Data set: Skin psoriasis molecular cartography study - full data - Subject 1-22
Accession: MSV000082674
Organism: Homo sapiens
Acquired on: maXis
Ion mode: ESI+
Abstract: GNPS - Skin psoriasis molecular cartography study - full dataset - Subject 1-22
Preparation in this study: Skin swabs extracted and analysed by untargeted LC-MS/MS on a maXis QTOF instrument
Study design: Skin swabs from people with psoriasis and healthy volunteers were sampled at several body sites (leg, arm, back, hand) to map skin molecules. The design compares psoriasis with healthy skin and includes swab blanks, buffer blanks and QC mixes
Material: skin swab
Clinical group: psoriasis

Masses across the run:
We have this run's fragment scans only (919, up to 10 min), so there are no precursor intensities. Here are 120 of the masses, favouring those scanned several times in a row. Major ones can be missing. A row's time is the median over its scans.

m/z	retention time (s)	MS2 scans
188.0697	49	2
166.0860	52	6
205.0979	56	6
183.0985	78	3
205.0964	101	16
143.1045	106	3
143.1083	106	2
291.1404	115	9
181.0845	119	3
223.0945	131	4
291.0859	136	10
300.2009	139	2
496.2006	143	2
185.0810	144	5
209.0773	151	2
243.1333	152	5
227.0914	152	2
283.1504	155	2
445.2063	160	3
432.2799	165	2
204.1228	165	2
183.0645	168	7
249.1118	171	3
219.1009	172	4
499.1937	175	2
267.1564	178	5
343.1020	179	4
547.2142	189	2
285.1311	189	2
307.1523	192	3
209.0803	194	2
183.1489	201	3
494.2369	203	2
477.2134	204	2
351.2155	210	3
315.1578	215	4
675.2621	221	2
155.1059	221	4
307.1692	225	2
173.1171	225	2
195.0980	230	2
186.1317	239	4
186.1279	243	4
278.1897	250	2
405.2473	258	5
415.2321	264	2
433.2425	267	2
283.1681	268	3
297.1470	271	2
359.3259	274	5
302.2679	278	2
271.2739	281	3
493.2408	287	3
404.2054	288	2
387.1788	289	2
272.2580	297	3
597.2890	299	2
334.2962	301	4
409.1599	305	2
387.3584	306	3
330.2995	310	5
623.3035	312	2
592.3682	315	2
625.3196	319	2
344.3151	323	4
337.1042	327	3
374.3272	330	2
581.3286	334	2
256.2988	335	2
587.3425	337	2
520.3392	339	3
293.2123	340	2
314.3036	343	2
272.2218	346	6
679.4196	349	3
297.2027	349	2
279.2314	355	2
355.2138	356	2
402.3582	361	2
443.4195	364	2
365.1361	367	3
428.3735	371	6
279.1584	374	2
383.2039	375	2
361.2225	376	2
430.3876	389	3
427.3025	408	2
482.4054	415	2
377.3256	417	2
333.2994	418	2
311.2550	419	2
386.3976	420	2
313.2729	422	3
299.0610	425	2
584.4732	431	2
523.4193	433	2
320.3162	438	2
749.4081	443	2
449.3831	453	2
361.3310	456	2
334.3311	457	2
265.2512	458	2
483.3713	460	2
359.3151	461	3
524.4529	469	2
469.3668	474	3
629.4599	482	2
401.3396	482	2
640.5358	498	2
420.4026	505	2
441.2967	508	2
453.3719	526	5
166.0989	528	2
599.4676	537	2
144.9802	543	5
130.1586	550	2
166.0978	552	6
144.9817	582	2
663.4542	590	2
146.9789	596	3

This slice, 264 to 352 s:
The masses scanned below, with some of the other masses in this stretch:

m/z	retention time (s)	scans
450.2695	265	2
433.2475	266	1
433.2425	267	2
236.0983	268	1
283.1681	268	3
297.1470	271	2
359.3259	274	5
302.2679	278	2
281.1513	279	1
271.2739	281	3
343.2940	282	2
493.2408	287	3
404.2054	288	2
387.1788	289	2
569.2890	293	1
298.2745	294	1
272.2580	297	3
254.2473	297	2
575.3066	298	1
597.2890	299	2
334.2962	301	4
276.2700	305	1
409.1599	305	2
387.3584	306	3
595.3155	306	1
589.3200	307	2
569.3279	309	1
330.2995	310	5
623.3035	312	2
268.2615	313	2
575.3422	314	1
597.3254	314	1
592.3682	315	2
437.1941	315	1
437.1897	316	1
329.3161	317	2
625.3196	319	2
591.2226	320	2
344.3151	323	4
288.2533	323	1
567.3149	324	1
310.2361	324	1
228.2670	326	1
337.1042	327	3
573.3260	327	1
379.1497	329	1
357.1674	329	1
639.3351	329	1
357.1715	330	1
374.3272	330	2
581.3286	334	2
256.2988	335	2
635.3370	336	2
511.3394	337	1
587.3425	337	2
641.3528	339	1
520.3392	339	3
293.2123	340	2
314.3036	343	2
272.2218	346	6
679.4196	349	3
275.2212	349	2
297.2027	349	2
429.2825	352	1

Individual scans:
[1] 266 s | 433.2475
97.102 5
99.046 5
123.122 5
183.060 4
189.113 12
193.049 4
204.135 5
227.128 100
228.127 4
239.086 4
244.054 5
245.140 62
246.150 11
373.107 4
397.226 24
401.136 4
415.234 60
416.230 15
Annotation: Tentative composition C22H33N4O5+. This scan alone may not settle the call. Estimated probability 0.78.
Peak formulas, by exact mass: m/z 97.102 C7H13+ | m/z 193.049 C10H9O4+ | m/z 204.135 C8H18N3O3+ | m/z 246.150 C15H20NO2+ | m/z 397.226 C22H29N4O3+ (2 H2O lost) | m/z 415.234 C22H31N4O4+ (H2O lost)

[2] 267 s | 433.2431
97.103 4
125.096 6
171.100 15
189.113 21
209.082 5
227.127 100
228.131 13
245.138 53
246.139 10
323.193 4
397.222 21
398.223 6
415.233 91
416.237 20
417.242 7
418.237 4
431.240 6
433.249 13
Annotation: Tentative composition C21H37O9+.
Peak formulas, by exact mass: m/z 125.096 C8H13O+ | m/z 171.100 C9H15O3+ | m/z 189.113 C9H17O4+ | m/z 227.127 C12H19O4+ | m/z 245.138 C12H21O5+ | m/z 397.222 C21H33O7+ (2 H2O lost) | m/z 415.233 C21H35O8+ (H2O lost)

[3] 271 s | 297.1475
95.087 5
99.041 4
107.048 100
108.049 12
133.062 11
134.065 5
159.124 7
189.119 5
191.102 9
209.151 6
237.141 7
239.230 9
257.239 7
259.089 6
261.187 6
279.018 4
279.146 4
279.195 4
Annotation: Likely formula C19H20O3 ([M+H]+, ion C19H21O3+). Estimated probability 0.90.
Ranked candidates for C19H20O3 [M+H]+: Platyphyllenone, O=C(C=CCCc1ccc(O)cc1)CCc1ccc(O)cc1: 0.33 | other: 0.67
Peak formulas, by exact mass: m/z 107.048 C7H7O+

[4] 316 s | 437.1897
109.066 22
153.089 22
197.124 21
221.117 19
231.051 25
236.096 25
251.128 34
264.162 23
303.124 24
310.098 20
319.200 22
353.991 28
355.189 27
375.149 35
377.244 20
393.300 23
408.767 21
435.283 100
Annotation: Tentative composition C24H30NaO6+. This ion alone may not settle the call.

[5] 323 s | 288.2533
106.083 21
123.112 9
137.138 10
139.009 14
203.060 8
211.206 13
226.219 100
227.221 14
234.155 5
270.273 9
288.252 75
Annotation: Tentative composition C16H34NO3+. This scan alone may not settle the call.

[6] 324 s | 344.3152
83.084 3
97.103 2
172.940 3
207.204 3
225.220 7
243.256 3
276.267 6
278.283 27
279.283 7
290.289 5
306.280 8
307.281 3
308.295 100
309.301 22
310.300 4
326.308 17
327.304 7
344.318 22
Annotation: Likely formula C20H41NO3 ([M+H]+, ion C20H42NO3+). Estimated probability 0.96.
Peak formulas, by exact mass: m/z 225.220 C15H29O+ | m/z 276.267 C19H34N+ | m/z 278.283 C19H36N+ | m/z 308.295 C20H38NO+ (2 H2O lost) | m/z 326.308 C20H40NO2+ (H2O lost) | m/z 344.318 C20H42NO3+ (precursor)

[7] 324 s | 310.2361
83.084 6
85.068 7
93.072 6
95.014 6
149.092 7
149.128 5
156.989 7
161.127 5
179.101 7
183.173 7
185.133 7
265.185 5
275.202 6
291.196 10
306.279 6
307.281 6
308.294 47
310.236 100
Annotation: The ion is C16H33NNaO3+. This ion alone may not settle the call.

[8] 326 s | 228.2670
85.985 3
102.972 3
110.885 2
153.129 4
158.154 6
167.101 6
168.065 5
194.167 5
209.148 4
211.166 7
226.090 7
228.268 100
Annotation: Tentative composition C15H34N+. This scan alone may not settle the call.

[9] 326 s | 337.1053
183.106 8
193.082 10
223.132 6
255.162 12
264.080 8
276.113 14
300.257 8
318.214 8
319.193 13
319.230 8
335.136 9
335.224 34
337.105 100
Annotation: The ion is C18H18NaO5+. This ion alone may not settle the call.

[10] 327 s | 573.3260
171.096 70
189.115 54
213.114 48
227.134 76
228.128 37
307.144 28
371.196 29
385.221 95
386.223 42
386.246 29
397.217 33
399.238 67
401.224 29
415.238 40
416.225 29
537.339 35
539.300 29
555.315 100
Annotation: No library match. No formula scored well. Losses from the precursor: H2O to 555.315.

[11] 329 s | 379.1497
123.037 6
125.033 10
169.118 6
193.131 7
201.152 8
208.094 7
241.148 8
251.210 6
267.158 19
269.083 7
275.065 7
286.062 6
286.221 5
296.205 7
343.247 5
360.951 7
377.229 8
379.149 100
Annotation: Tentative composition C21H24NaO5+. This ion alone may not settle the call.

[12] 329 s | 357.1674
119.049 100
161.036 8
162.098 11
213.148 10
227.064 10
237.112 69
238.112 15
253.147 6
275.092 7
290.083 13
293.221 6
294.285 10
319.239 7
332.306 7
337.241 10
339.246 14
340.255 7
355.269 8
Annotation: Tentative composition C21H25O5+. This scan alone may not settle the call. Estimated probability 0.70.
Ranked candidates for C21H24O5 [M+H]+: COc1cc(O)c(CCC(C)C)c(O)c1C(=O)C=Cc1ccc(O)cc1: 0.04 | COc1cc(O)c(CCC(C)C)c2c1C(=O)CC(c1ccc(O)cc1)O2 (in silico): 0.03 | COc1cc2c(c(O)c1CC=Cc1ccc(O)cc1)CC(C(C)(C)O)O2: 0.03 | other: 0.90
Peak formulas, by exact mass: m/z 119.049 C8H7O+ | m/z 237.112 C13H17O4+ | m/z 275.092 C15H15O5+ (C6H10 lost)

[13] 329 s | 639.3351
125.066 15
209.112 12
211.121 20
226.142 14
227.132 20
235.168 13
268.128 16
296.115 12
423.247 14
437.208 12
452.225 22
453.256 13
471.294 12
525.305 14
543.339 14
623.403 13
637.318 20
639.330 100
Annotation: The ion is C31H52NaO12+. This ion alone may not settle the call.

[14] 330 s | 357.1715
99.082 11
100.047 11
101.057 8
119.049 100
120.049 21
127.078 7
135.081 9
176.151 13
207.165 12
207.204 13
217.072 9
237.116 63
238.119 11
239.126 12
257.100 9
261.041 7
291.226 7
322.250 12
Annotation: Tentative composition C21H25O5+. This scan alone may not settle the call.

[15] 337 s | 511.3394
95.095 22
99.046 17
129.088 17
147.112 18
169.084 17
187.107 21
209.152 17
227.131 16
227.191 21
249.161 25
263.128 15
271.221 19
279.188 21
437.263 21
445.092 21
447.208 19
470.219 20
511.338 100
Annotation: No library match. No formula scored well. By mass alone: 147.112 C6H15N2O2+.

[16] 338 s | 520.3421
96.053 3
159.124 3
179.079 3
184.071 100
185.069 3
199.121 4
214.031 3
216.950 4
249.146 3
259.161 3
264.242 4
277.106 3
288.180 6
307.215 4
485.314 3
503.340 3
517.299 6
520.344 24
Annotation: The ion is C26H51NO7P+. This scan alone may not settle the call.

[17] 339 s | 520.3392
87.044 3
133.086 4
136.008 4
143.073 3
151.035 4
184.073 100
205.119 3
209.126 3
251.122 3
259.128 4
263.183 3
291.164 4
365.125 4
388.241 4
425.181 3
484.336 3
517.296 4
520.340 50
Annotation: Tentatively the lipid LPC 18:2 (C26H50NO7P, [M+H]+). Estimated probability 0.58.
Peak formulas, by exact mass: m/z 184.073 C5H15NO4P+ | m/z 520.340 C26H51NO7P+ (precursor)

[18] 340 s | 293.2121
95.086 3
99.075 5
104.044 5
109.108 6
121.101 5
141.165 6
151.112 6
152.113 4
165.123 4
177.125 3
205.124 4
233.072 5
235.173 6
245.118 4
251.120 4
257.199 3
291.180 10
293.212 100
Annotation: Tentative composition C18H29O3+. This scan alone may not settle the call.

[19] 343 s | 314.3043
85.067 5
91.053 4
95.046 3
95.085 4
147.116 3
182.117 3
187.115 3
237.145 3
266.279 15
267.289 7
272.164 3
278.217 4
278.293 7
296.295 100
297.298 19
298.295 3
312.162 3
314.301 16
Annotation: The ion is C19H40NO2+. This scan alone may not settle the call. Estimated probability 0.94.
Ranked candidates for C19H39NO2 [M+H]+: 2-(methylamino)octadec-4-ene-1,3-diol, CCCCCCCCCCCCCC=CC(O)C(CO)NC: 0.07 | 12-hydroxy-N-methyloctadecanamide, CCCCCCC(O)CCCCCCCCCCC(=O)NC: 0.03 | other: 0.90
Peak formulas, by exact mass: m/z 95.085 C7H11+ | m/z 296.295 C19H38NO+ (H2O lost)

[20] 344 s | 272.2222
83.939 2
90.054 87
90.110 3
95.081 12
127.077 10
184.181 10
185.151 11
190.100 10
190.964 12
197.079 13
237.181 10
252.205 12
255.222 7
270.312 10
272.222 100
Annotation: Likely formula C15H29NO3 ([M+H]+, ion C15H30NO3+).

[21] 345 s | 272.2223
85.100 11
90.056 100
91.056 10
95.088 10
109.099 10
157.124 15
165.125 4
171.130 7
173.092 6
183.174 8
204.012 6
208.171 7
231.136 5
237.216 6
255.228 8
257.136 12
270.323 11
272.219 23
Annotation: Likely formula C15H29NO3 ([M+H]+, ion C15H30NO3+). Estimated probability 0.92.
Ranked candidates for C15H29NO3 [M+H]+: 2-(dodecanoylamino)propanoic acid, CCCCCCCCCCCC(=O)NC(C)C(=O)O: 0.13 | N-Dodecanoyl-N-methylglycine, CCCCCCCCCCCC(=O)N(C)CC(=O)O: 0.07 | other: 0.80
Peak formulas, by exact mass: m/z 85.100 C6H13+ | m/z 90.056 C3H8NO2+ | m/z 183.174 C12H23O+ (C3H7NO2 lost) | m/z 272.219 C15H30NO3+ (precursor)

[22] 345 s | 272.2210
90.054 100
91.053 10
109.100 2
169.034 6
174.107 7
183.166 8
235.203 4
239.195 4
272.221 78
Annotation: [M+H]+ of C15H29NO3; a weak lead is N-Dodecanoyl-N-methylglycine, CCCCCCCCCCCC(=O)N(C)CC(=O)O or something close to it. Estimated probability 0.64. Likely class: Carboxylic acids and derivatives.
Peak formulas, by exact mass: m/z 90.054 C3H8NO2+ | m/z 91.053 C7H7+ | m/z 272.221 C15H30NO3+ (precursor)

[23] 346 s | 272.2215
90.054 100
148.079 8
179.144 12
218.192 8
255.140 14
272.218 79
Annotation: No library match. Ranked ion formulas (unconfirmed): C15H30NO3+ 0.57. Top candidate: [M+H]+ of C15H29NO3. Assuming C15H30NO3+: assigned ions: 179.144 C12H19O+, 90.054 C3H8NO2+.

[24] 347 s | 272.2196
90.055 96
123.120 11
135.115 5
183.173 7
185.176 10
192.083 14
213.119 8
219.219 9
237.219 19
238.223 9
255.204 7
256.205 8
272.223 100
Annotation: Likely formula C15H29NO3 ([M+H]+, ion C15H30NO3+). This scan alone may not settle the call. Estimated probability 0.80.
Ranked candidates for C15H29NO3 [M+H]+: 2-(dodecanoylamino)propanoic acid, CCCCCCCCCCCC(=O)NC(C)C(=O)O: 0.18 | N-Dodecanoyl-N-methylglycine, CCCCCCCCCCCC(=O)N(C)CC(=O)O: 0.05 | other: 0.77
Peak formulas, by exact mass: m/z 90.055 C3H8NO2+ | m/z 183.173 C12H23O+ (C3H7NO2 lost) | m/z 272.223 C15H30NO3+ (precursor)

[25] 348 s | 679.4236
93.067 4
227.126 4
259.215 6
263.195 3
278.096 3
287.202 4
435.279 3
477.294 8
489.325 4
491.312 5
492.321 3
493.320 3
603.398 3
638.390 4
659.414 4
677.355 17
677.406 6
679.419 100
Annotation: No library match. No formula scored well. Losses from the precursor: HF to 659.414.

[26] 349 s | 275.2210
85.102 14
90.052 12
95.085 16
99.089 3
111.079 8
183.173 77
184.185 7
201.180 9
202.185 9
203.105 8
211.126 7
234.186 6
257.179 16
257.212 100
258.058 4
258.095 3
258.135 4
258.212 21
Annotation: Probably MG 12:0, C15H30O4, as [M+H]+. This scan alone may not settle the call. Estimated probability 0.74.
Peak formulas, by exact mass: m/z 85.102 C6H13+ | m/z 95.085 C7H11+ | m/z 183.173 C12H23O+ (C3H8O3 lost) | m/z 257.212 C15H29O3+ (H2O lost)

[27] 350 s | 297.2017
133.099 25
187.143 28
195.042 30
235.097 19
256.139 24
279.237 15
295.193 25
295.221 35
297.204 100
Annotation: Appears at about the same time as scan 26, and the two masses fit one molecule, C15H30O4, as [M+H]+ there and [M+Na]+ here. So this ion is probably C15H30NaO4+.

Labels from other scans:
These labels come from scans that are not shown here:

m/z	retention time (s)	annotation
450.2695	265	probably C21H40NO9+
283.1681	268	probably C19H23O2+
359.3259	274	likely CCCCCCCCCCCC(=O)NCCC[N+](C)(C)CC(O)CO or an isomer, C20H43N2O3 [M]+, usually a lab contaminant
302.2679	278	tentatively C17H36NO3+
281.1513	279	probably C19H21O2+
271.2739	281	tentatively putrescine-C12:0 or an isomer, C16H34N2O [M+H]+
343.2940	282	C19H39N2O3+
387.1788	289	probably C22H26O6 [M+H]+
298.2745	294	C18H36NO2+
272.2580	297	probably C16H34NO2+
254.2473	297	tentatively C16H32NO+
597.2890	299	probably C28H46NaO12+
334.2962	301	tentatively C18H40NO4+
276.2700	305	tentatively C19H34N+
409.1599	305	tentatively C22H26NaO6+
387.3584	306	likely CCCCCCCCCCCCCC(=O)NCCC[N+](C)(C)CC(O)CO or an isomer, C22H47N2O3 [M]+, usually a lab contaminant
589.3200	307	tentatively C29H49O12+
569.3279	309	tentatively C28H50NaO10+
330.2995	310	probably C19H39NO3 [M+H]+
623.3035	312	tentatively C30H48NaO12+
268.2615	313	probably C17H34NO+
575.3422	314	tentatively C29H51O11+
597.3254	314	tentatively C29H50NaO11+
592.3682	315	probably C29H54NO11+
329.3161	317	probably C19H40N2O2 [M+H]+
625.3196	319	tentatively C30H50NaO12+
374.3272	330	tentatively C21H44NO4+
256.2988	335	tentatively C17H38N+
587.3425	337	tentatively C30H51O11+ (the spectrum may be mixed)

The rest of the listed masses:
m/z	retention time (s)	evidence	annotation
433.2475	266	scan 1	tentatively C22H33N4O5+
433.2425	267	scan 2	tentatively C21H37O9+
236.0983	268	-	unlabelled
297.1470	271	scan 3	probably C19H20O3 [M+H]+
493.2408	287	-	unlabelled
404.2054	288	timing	probably [M+NH4]+ of the molecule that gives 387.1788 (C22H26O6)
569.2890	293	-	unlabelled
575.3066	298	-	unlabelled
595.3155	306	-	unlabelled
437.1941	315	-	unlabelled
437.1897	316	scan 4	tentatively C24H30NaO6+
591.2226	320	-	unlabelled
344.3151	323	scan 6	probably C20H41NO3 [M+H]+
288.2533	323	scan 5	tentatively C16H34NO3+
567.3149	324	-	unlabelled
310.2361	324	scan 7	probably C16H33NNaO3+
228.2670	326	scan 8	tentatively C15H34N+
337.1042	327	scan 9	probably C18H18NaO5+
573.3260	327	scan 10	unlabelled
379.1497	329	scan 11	tentatively C21H24NaO5+
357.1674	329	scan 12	tentatively C21H25O5+
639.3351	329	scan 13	probably C31H52NaO12+
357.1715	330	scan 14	tentatively C21H25O5+
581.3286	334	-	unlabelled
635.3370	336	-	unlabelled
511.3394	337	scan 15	unlabelled
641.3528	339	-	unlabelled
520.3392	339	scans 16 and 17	tentatively LPC 18:2, C26H50NO7P [M+H]+
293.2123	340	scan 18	tentatively C18H29O3+
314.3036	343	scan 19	probably C19H40NO2+
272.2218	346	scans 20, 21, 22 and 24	tentatively N-Dodecanoyl-N-methylglycine or an isomer, C15H29NO3 [M+H]+, usually a lab contaminant
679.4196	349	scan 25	unlabelled
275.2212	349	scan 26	likely MG 12:0, C15H30O4 [M+H]+
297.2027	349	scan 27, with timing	probably [M+Na]+ of the molecule that gives 275.2212 (likely MG 12:0)
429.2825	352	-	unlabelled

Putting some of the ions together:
- At 289 s, 2 masses probably come from one molecule, C22H26O6: 387.1788 [M+H]+ and 404.2054 [M+NH4]+.
- At 349 s, 2 masses probably come from one molecule, likely MG 12:0 (C15H30O4): 275.2212 [M+H]+ and 297.2027 [M+Na]+.